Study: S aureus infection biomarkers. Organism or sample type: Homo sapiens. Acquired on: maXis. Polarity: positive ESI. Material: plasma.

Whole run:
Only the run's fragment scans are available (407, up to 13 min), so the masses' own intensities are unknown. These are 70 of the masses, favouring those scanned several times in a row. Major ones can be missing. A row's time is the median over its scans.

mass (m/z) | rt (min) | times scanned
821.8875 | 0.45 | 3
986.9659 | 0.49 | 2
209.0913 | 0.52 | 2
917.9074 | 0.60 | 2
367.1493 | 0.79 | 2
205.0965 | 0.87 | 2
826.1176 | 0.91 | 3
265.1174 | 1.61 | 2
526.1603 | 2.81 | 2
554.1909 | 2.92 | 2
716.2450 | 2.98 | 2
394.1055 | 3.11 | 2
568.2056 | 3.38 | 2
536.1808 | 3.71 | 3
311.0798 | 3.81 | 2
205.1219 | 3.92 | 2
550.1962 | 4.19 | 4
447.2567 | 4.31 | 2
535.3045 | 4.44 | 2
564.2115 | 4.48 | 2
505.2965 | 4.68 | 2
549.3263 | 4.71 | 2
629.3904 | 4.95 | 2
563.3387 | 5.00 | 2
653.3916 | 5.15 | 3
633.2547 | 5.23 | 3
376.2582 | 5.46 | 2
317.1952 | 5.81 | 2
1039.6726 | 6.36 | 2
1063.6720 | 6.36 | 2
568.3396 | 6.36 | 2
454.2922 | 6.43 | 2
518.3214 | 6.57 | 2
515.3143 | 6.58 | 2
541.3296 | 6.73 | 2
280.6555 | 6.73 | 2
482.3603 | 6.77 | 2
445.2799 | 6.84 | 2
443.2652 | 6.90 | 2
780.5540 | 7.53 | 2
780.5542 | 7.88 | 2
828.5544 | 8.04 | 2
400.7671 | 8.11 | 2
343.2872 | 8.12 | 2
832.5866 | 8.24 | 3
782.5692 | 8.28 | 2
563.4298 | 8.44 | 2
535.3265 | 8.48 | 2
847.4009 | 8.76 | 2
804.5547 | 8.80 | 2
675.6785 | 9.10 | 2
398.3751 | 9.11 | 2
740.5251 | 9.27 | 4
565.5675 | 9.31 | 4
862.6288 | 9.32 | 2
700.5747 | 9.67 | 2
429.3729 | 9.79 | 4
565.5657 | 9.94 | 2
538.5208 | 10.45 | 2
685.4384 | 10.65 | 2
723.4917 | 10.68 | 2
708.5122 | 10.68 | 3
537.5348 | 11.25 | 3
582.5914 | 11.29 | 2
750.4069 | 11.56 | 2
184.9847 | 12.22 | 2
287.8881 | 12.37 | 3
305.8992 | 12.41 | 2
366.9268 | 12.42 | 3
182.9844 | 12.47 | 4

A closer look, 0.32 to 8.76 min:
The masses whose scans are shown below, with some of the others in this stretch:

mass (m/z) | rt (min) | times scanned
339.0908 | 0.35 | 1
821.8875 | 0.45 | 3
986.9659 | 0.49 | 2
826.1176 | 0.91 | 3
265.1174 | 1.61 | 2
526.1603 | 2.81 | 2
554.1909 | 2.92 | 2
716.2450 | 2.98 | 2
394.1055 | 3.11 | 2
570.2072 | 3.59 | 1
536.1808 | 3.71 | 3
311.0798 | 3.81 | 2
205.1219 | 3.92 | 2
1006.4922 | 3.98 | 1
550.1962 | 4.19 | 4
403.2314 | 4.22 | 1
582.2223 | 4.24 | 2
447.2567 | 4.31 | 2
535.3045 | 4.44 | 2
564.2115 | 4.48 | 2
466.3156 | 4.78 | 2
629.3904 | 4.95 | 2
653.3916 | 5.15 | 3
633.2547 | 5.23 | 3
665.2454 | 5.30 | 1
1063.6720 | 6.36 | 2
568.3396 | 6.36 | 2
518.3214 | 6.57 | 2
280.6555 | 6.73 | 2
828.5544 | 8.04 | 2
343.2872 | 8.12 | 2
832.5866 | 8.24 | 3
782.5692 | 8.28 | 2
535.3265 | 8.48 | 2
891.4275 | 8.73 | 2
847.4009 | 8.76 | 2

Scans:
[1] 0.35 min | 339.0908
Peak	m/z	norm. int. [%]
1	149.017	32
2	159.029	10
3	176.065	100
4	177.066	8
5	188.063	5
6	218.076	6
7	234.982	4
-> Candidate ion formulas, none certain: C17H15N4O2S+ 0.32. Neutral losses: C6H12O6 to 159.029.

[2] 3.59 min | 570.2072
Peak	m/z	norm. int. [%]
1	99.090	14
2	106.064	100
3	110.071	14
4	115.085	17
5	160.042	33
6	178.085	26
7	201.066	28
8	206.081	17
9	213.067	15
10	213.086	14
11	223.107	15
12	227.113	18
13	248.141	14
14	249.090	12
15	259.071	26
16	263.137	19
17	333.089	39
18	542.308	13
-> By mass alone: 115.085 C5H11N2O+, 99.090 C5H11N2+.

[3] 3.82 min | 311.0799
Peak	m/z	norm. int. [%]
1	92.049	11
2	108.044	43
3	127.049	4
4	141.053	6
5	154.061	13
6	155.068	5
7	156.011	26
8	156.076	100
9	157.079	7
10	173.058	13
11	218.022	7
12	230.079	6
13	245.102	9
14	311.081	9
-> [M+H]+ of C12H14N4O4S, probably Sulfadimethoxine, COc1cc(NS(=O)(=O)c2ccc(N)cc2)nc(OC)n1.
Annotated peaks:
  92.049: C6H6N+ from *c1ccc(N)cc1
  108.044: C6H6NO+
  127.049: C5H7N2O2+
  141.053: C7H9O3+
  154.061: C6H8N3O2+ from *Nc1cc(OC)nc(OC)n1
  156.011: C6H6NO2S+ from *S(=O)(=O)c1ccc(N)cc1
  156.076: C6H10N3O2+ from *Nc1cc(OC)nc(OC)n1
  218.022: C6H8N3O4S+ from *S(=O)(=O)Nc1cc(OC)nc(OC)n1
  245.102: C12H13N4O2+
  311.081: C12H15N4O4S+ precursor
Candidates for C12H14N4O4S [M+H]+, with the chance of each:
  Sulfadimethoxine, COc1cc(NS(=O)(=O)c2ccc(N)cc2)nc(OC)n1 0.79
  sulphamoprine, COc1cc(OC)nc(NS(=O)(=O)c2ccc(N)cc2)n1 0.09
  Sulfadoxine, COc1ncnc(NS(=O)(=O)c2ccc(N)cc2)c1OC 0.05
  none of these 0.07

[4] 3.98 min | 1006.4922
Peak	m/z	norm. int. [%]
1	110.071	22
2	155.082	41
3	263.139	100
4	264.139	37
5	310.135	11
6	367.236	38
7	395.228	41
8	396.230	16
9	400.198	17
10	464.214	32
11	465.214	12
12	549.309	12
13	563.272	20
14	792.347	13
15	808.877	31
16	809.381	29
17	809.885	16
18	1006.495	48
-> Unknown.

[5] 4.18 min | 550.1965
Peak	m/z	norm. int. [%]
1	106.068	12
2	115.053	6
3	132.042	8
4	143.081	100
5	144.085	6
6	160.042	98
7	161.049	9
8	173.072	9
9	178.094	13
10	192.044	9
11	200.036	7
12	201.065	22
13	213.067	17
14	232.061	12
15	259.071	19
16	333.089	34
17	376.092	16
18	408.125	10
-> [M+H]+ of C24H31N5O8S; a weak lead is CCN1CCN(C(=O)NC(C(=O)NC(C(=O)OC)C2NC(C(=O)O)C(C)(C)S2)c2ccccc2)C(=O)C1=O or something close to it.
Annotated peaks:
  106.068: C4H12NS+
  115.053: C9H7+
  143.081: C6H11N2O2+
  160.042: C6H10NO2S+
  161.049: C4H9N4OS+
  200.036: C8H10NO3S+

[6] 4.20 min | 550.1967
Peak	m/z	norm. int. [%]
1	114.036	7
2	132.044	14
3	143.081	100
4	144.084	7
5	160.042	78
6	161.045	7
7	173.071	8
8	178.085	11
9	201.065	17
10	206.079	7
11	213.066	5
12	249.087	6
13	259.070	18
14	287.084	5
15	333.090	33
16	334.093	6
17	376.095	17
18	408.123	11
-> [M+H]+ of C24H31N5O8S; a weak lead is CCN1CCN(C(=O)NC(C(=O)NC(C(=O)OC)C2NC(C(=O)O)C(C)(C)S2)c2ccccc2)C(=O)C1=O or something close to it.
Annotated peaks:
  114.036: C5H8NS+
  132.044: C8H6NO+
  143.081: C6H11N2O2+
  160.042: C6H10NO2S+
  173.071: C10H9N2O+
  178.085: C10H12NO2+
  206.079: C11H12NO3+

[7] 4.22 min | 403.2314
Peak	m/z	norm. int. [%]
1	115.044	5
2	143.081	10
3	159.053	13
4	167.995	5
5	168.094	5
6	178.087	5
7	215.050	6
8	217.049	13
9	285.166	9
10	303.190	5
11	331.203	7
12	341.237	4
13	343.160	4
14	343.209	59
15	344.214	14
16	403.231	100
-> Likely formula C18H36O8 ([M+Na]+, ion C18H36NaO8+). A better scan would help confirm this.

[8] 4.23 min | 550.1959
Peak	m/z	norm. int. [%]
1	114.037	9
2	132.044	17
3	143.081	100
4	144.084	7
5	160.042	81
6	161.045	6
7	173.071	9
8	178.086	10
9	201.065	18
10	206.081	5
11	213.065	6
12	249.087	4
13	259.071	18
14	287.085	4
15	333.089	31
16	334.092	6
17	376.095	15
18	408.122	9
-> [M+H]+ of C24H31N5O8S; a weak lead is CCN1CCN(C(=O)NC(C(=O)NC(C(=O)OC)C2NC(C(=O)O)C(C)(C)S2)c2ccccc2)C(=O)C1=O or something close to it. Class: Carboxylic acids and derivatives.
Annotated peaks:
  114.037: C5H8NS+
  132.044: C8H6NO+
  143.081: C6H11N2O2+
  160.042: C6H10NO2S+
  173.071: C10H9N2O+
  178.086: C10H12NO2+
  206.081: C11H12NO3+
  333.089: C16H17N2O4S+

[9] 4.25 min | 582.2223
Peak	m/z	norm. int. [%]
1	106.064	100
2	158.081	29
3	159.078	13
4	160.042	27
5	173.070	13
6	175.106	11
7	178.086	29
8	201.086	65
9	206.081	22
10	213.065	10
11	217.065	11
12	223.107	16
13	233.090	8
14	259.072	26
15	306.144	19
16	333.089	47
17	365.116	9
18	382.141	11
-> Tentative composition C25H36N5O9S+.
Annotated peaks:
  106.064: C7H8N+
  158.081: C7H12NO3+
  160.042: C6H10NO2S+
  173.070: C10H9N2O+
  175.106: C7H15N2O3+
  178.086: C10H12NO2+
  201.086: C8H13N2O4+
  206.081: C11H12NO3+
  223.107: C11H15N2O3+
  233.090: C12H13N2O3+

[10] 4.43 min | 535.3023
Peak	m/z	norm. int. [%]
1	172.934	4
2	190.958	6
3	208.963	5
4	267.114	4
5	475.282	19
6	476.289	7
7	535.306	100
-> Tentative composition C31H44NaO6+.

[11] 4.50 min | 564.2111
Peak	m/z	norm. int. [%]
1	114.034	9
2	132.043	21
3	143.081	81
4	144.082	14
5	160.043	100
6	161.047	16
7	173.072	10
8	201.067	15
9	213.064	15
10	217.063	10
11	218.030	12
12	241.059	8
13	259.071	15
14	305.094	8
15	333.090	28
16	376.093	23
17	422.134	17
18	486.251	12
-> Likely formula C25H33N5O8S ([M+H]+, ion C25H34N5O8S+).
Annotated peaks:
  132.043: C8H6NO+
  143.081: C6H11N2O2+
  160.043: C6H10NO2S+
  173.072: C10H9N2O+
  333.090: C16H17N2O4S+
Candidates for C25H33N5O8S [M+H]+, with the chance of each:
  CCOC(=O)C(NC(=O)C(NC(=O)N1CCN(CC)C(=O)C1=O)c1ccccc1)C1NC(C(=O)O)C(C)(C)S1 (in silico) 0.22
  none of these 0.78

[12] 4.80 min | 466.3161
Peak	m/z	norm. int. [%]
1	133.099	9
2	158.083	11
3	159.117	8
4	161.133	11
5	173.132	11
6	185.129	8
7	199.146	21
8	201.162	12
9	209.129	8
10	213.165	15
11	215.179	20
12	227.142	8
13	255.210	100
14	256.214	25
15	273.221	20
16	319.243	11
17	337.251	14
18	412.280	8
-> Composition C26H44NO6+; not identified further. Class: Steroids and steroid derivatives. A better scan would help confirm this.
Annotated peaks:
  159.117: C12H15+
  161.133: C12H17+
  173.132: C13H17+
  199.146: C15H19+
  201.162: C15H21+
  213.165: C16H21+
  215.179: C16H23+
  227.142: C16H19O+
  255.210: C19H27+
  273.221: C19H29O+
  319.243: C24H31+
  337.251: C24H33O+

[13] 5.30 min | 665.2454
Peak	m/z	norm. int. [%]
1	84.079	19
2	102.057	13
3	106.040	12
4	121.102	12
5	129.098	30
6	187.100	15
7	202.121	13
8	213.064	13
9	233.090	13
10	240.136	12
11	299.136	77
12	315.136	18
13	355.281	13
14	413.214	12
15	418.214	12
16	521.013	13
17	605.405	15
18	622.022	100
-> By mass alone: 121.102 C9H13+, 84.079 C5H10N+. Often a marker: 84.079 (lysine or pipecolate immonium); isomers are possible.

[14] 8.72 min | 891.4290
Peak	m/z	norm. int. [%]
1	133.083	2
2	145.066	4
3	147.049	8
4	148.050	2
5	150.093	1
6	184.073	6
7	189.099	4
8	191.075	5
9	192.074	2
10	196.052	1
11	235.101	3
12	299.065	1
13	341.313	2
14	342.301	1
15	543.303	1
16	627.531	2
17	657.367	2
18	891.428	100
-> No annotation.

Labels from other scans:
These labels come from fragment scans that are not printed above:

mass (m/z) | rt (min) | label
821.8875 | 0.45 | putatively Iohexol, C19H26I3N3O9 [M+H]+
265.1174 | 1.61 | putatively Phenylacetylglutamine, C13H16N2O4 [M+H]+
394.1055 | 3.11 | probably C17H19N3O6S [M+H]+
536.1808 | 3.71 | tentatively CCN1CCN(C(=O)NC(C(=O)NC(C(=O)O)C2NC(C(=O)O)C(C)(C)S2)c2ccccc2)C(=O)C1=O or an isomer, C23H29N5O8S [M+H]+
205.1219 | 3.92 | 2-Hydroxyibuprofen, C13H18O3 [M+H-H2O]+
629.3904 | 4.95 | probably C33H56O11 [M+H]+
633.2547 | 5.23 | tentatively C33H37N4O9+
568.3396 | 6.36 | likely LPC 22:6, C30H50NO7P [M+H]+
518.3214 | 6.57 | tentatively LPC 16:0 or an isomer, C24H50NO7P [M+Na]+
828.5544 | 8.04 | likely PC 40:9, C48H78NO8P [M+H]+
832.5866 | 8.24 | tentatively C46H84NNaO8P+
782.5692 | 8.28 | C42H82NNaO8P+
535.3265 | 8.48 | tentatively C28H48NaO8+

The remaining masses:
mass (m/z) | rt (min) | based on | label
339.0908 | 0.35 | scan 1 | not assigned
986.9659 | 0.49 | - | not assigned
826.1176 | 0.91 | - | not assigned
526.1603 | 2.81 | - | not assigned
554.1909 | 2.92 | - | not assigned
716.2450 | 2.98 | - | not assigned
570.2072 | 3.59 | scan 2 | not assigned
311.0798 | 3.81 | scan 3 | likely Sulfadimethoxine, C12H14N4O4S [M+H]+, often an added standard
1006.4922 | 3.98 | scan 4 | not assigned
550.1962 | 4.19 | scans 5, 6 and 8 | tentatively CCN1CCN(C(=O)NC(C(=O)NC(C(=O)OC)C2NC(C(=O)O)C(C)(C)S2)c2ccccc2)C(=O)C1=O or an isomer, C24H31N5O8S [M+H]+
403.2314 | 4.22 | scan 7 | probably C18H36O8 [M+Na]+
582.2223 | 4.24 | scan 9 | tentatively C25H36N5O9S+
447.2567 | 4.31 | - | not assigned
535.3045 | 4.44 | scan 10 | tentatively C31H44NaO6+
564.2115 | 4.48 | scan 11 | probably C25H33N5O8S [M+H]+
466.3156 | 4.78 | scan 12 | probably C26H44NO6+
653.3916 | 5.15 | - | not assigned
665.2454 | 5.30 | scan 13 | not assigned
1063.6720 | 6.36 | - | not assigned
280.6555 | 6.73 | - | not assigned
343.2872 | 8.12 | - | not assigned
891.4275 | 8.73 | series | probably an ethoxylated polymer, in a series with steps of C2H4O
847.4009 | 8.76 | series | probably an ethoxylated polymer, in a series with steps of C2H4O